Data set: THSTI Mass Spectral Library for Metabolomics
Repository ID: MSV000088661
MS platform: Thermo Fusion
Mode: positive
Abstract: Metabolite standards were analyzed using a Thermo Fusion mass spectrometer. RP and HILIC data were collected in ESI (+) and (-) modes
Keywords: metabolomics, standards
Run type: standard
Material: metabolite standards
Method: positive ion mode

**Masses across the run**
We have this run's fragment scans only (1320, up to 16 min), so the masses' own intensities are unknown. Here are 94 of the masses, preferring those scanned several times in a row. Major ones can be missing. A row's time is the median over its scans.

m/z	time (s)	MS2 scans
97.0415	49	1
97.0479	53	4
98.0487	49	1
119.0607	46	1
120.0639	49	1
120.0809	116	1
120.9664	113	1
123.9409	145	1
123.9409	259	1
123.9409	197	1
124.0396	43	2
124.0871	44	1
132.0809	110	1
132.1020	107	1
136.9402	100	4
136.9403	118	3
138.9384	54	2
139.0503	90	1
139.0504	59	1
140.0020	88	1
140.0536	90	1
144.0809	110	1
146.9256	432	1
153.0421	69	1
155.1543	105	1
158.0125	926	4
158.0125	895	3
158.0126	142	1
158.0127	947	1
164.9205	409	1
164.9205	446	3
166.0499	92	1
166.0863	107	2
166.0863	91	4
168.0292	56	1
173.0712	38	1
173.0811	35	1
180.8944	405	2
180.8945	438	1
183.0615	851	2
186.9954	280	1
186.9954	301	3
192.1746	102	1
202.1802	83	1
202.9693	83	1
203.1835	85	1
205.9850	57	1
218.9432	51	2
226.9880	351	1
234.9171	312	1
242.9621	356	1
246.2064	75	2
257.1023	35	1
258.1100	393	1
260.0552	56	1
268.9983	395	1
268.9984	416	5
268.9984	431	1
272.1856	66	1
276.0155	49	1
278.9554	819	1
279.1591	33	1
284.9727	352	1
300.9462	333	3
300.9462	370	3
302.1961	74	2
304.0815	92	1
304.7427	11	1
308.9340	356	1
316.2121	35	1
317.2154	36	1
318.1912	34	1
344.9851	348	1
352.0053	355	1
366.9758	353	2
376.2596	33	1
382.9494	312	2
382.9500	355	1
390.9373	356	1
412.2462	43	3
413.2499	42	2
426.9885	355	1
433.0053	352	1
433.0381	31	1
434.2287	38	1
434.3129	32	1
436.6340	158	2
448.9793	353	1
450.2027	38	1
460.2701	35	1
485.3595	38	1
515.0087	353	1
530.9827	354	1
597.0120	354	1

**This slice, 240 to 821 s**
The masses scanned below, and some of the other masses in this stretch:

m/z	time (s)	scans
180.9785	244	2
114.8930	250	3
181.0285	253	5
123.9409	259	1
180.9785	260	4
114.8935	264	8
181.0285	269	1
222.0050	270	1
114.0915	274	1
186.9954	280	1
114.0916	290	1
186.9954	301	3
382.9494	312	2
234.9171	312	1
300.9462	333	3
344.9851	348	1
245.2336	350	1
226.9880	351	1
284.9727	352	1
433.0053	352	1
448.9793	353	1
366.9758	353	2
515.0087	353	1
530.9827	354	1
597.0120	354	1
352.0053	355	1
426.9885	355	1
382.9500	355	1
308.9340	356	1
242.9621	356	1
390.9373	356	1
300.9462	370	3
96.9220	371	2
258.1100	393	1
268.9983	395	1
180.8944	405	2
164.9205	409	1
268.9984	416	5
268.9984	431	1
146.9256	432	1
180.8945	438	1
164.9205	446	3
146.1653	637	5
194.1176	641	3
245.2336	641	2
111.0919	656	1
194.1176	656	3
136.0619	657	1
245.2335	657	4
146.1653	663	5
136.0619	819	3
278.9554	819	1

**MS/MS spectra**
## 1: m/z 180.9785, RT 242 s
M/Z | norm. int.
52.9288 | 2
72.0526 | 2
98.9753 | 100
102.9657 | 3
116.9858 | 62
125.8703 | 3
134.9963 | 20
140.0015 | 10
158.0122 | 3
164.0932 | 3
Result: Reads as inorganic or metal-containing ion. (p = 0.80)

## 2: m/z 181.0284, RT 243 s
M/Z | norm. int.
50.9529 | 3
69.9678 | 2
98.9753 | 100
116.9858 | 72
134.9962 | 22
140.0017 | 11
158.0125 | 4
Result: Probably not a sample metabolite as such: calcium adduct ion, CaC6H9N2O2+. (p = 0.89)

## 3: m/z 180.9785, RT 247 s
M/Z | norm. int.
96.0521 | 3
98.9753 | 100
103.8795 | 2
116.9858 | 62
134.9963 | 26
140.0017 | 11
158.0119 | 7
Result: Reads as inorganic or metal-containing ion. (p = 0.80)

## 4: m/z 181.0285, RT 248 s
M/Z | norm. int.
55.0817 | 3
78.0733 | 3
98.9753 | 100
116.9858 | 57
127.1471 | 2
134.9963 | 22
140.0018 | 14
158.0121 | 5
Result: Probably not a sample metabolite as such: calcium adduct ion, CaC6H9N2O2+. (p = 0.89)

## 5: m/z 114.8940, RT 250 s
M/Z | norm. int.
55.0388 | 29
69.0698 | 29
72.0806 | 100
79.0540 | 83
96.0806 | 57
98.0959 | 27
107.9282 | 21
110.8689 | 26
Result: No confident match or formula.

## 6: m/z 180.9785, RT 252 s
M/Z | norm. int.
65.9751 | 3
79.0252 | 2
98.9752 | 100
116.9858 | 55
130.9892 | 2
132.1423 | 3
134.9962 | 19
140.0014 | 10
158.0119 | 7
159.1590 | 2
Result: Reads as inorganic or metal-containing ion. (p = 0.80)

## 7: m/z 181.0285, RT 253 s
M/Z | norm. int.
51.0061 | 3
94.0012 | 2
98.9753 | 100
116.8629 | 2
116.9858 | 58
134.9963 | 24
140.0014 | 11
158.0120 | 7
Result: Probably not a sample metabolite as such: calcium adduct ion, CaC6H9N2O2+. (p = 0.89)

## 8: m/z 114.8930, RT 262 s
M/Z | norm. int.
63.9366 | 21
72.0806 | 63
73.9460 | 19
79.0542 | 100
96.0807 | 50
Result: No confident match or formula.

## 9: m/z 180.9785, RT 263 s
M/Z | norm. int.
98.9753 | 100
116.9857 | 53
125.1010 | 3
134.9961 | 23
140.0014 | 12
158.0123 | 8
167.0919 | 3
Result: Reads as inorganic or metal-containing ion. (p = 0.80)

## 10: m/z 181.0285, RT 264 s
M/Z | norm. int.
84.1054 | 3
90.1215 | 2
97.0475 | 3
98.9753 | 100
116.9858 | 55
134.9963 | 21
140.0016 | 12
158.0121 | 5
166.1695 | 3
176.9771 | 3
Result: Probably not a sample metabolite as such: calcium adduct ion, CaC6H9N2O2+. (p = 0.89)

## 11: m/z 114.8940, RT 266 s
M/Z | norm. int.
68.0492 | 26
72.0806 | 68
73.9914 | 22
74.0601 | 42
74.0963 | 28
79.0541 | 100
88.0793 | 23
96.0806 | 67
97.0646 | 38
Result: No confident match or formula.

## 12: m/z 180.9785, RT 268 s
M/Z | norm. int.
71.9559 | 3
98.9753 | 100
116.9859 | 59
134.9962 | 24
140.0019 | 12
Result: Reads as inorganic or metal-containing ion. (p = 0.80)

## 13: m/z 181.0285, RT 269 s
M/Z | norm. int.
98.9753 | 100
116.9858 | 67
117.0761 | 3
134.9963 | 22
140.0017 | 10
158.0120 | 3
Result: Probably not a sample metabolite as such: calcium adduct ion, CaC6H9N2O2+. (p = 0.89)

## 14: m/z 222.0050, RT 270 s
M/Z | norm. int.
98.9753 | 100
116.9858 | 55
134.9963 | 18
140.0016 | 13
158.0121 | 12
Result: Probably not a sample metabolite as such: calcium adduct ion, CaC6H9NO4Na+. (p = 0.94)

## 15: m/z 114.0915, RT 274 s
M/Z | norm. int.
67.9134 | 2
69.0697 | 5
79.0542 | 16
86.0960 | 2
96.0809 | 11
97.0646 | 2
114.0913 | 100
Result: The ion is C6H12NO+. (p = 1.00).
Annotated peaks: m/z 69.0697 C5H9+; m/z 79.0542 C6H7+; m/z 86.0960 C5H12N+; m/z 96.0809 C6H10N+; m/z 97.0646 C6H9O+; m/z 114.0913 C6H12NO+ (precursor)

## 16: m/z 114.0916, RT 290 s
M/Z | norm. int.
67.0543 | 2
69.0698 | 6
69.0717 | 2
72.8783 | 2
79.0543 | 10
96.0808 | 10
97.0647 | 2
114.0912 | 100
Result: The ion is C6H12NO+. (p = 1.00).
Annotated peaks: m/z 67.0543 C5H7+; m/z 69.0698 C5H9+; m/z 79.0543 C6H7+; m/z 96.0808 C6H10N+; m/z 97.0647 C6H9O+; m/z 114.0912 C6H12NO+ (precursor)

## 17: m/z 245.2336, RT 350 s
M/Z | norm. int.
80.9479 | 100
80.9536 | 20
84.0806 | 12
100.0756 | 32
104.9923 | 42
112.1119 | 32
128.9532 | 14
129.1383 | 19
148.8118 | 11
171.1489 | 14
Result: Ion formula probably C12H29N4O+. Some main peaks are unassigned, so the spectrum may be mixed.

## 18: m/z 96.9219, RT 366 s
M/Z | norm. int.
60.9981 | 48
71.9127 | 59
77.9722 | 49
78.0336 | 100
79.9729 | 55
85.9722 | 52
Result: Reads as inorganic or metal-containing ion. (p = 0.65)

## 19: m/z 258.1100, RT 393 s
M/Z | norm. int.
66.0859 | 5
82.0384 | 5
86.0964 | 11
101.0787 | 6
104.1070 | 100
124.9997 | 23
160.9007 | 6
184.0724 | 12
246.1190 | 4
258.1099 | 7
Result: Fragments with one fitting formula: 104.1070 C5H14NO+, 86.0964 C5H12N+. Possible markers: 104.1070 (choline). Ranked ion formulas (unconfirmed): C8H21NO6P+, score 0.29. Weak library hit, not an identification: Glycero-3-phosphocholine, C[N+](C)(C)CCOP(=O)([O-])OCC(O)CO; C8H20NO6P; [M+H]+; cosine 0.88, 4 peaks.

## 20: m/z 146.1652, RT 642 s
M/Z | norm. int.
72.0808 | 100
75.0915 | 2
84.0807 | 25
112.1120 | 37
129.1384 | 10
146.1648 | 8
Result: C7H19N3, seen as [M+H]+. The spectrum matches spermidine, NCCCCNCCCN (MSI level 2).
Annotated peaks: m/z 72.0808 C4H10N+ (piece *CCCCN); m/z 75.0915 C3H11N2+; m/z 129.1384 C7H17N2+; m/z 146.1648 C7H20N3+ (precursor)

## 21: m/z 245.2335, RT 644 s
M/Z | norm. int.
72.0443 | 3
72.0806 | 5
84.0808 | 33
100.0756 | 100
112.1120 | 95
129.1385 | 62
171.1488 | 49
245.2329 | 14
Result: Level 2: N1-acetylspermine | C12H28N4O | [M+H]+ | CC(O)=NCCCNCCCCNCCCN.
Annotated peaks: m/z 84.0808 C5H10N+; m/z 100.0756 C5H10NO+ (piece *CCCN=C(C)O); m/z 112.1120 C7H14N+; m/z 129.1385 C7H17N2+ (piece *CCCCNCCCN); m/z 171.1488 C9H19N2O+ (piece *CCCCNCCCN=C(C)O); m/z 245.2329 C12H29N4O+ (precursor)

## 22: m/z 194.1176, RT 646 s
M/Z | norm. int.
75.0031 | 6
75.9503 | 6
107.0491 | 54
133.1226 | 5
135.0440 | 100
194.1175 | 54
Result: The ion is C11H16NO2+. (p = 0.99).
Annotated peaks: m/z 107.0491 C7H7O+; m/z 135.0440 C8H7O2+; m/z 194.1175 C11H16NO2+ (precursor)

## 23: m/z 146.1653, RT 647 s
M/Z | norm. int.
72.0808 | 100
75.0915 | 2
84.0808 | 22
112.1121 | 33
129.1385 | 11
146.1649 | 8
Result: C7H19N3, seen as [M+H]+. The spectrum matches spermidine, NCCCCNCCCN (MSI level 2).
Annotated peaks: m/z 72.0808 C4H10N+ (piece *CCCCN); m/z 75.0915 C3H11N2+; m/z 129.1385 C7H17N2+; m/z 146.1649 C7H20N3+ (precursor)

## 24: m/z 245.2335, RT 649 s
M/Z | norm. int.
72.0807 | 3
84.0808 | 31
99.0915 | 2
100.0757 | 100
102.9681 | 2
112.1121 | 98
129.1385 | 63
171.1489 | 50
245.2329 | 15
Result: Neutral formula C12H28N4O ([M+H]+); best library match N1-acetylspermine, SMILES NCCCNCCCCNCCCN=C(C)O.
Annotated peaks: m/z 84.0808 C5H10N+; m/z 100.0757 C5H10NO+ (piece *CCCN=C(C)O); m/z 112.1121 C7H14N+; m/z 129.1385 C7H17N2+ (piece *CCCCNCCCN); m/z 171.1489 C9H19N2O+ (piece *CCCCNCCCN=C(C)O); m/z 245.2329 C12H29N4O+ (precursor)

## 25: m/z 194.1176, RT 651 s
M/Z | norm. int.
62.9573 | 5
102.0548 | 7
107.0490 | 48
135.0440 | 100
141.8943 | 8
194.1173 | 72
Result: The ion is C11H16NO2+. (p = 0.99).
Annotated peaks: m/z 102.0548 C4H8NO2+; m/z 107.0490 C7H7O+; m/z 135.0440 C8H7O2+; m/z 194.1173 C11H16NO2+ (precursor)

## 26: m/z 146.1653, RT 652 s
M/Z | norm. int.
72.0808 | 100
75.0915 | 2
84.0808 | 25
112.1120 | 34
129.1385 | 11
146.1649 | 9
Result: Neutral formula C7H19N3 ([M+H]+); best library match spermidine, SMILES C(CCCN)NCCCN.
Annotated peaks: m/z 72.0808 C4H10N+ (piece *CCCCN); m/z 75.0915 C3H11N2+; m/z 129.1385 C7H17N2+; m/z 146.1649 C7H20N3+ (precursor)

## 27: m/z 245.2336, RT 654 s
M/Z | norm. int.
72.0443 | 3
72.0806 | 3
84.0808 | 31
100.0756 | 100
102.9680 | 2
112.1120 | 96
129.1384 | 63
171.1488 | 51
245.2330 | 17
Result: N1-acetylspermine, C12H28N4O, [M+H]+, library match (level 2). SMILES CC(O)=NCCCNCCCCNCCCN.
Annotated peaks: m/z 84.0808 C5H10N+; m/z 100.0756 C5H10NO+ (piece *CCCN=C(C)O); m/z 112.1120 C7H14N+; m/z 129.1384 C7H17N2+ (piece *CCCCNCCCN); m/z 171.1488 C9H19N2O+ (piece *CCCCNCCCN=C(C)O); m/z 245.2330 C12H29N4O+ (precursor)

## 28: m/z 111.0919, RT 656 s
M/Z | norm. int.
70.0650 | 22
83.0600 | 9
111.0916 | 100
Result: The ion is C6H11N2+. (p = 1.00).
Annotated peaks: m/z 70.0650 C4H8N+; m/z 83.0600 C4H7N2+; m/z 111.0916 C6H11N2+ (precursor)

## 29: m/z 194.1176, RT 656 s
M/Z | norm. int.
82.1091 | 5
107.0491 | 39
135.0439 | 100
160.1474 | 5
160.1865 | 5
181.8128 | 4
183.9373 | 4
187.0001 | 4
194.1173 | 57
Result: The ion is C11H16NO2+. (p = 0.99).
Annotated peaks: m/z 107.0491 C7H7O+; m/z 135.0439 C8H7O2+; m/z 194.1173 C11H16NO2+ (precursor)

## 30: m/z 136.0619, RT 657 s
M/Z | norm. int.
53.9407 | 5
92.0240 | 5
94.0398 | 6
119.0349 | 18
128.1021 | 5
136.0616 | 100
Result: The ion is C5H6N5+. (p = 1.00).
Annotated peaks: m/z 92.0240 C4H2N3+; m/z 94.0398 C4H4N3+; m/z 119.0349 C5H3N4+; m/z 136.0616 C5H6N5+ (precursor)

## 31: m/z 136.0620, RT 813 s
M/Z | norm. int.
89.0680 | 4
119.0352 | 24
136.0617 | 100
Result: The ion is C5H6N5+. A better scan would help confirm this. (p = 0.98).
Annotated peaks: m/z 119.0352 C5H3N4+; m/z 136.0617 C5H6N5+ (precursor)

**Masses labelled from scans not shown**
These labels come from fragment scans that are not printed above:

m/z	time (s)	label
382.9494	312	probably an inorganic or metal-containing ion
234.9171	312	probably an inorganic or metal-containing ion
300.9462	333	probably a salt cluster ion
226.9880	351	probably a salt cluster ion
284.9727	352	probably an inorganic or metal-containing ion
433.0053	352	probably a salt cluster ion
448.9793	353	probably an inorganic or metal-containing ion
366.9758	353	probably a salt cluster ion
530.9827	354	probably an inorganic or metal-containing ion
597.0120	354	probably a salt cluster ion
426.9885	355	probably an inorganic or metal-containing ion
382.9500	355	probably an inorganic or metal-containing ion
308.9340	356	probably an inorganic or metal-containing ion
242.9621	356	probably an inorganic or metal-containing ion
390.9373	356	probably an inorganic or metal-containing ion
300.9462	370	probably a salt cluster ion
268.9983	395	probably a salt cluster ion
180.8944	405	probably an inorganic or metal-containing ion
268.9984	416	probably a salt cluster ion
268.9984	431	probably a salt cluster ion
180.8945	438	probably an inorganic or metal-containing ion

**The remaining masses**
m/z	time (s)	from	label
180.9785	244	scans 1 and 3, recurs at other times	probably an inorganic or metal-containing ion (perhaps background, or a peak's tail)
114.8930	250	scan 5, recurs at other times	not assigned (perhaps background, or a peak's tail)
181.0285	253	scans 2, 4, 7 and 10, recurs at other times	probably a calcium adduct ion (perhaps background, or a peak's tail)
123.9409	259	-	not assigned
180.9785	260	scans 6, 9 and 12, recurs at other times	probably an inorganic or metal-containing ion (perhaps background, or a peak's tail)
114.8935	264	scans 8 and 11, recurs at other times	not assigned (perhaps background, or a peak's tail)
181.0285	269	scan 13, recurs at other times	probably a calcium adduct ion (perhaps background, or a peak's tail)
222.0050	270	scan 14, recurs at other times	probably a calcium adduct ion (perhaps background, or a peak's tail)
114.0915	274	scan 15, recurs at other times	C6H12NO+ (perhaps background, or a peak's tail)
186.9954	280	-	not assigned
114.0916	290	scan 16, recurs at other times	C6H12NO+ (perhaps background, or a peak's tail)
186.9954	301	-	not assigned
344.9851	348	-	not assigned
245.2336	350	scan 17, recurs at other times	tentatively C12H29N4O+ (the spectrum may be mixed) (perhaps background, or a peak's tail)
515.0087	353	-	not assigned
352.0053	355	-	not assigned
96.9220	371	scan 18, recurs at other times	probably an inorganic or metal-containing ion (perhaps background, or a peak's tail)
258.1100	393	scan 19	not assigned
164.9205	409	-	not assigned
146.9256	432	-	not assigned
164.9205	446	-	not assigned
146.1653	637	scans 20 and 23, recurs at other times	putatively spermidine, C7H19N3 [M+H]+ (perhaps background, or a peak's tail)
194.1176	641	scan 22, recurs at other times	C11H16NO2+ (perhaps background, or a peak's tail)
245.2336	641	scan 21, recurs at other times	putatively N1-acetylspermine, C12H28N4O [M+H]+ (perhaps background, or a peak's tail)
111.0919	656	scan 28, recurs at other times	C6H11N2+ (perhaps background, or a peak's tail)
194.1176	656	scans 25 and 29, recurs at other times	C11H16NO2+ (perhaps background, or a peak's tail)
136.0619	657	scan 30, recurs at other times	C5H6N5+ (perhaps background, or a peak's tail)
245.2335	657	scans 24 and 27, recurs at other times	putatively N1-acetylspermine, C12H28N4O [M+H]+ (perhaps background, or a peak's tail)
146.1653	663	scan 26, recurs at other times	putatively spermidine, C7H19N3 [M+H]+ (perhaps background, or a peak's tail)
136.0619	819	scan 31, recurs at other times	probably C5H6N5+ (perhaps background, or a peak's tail)
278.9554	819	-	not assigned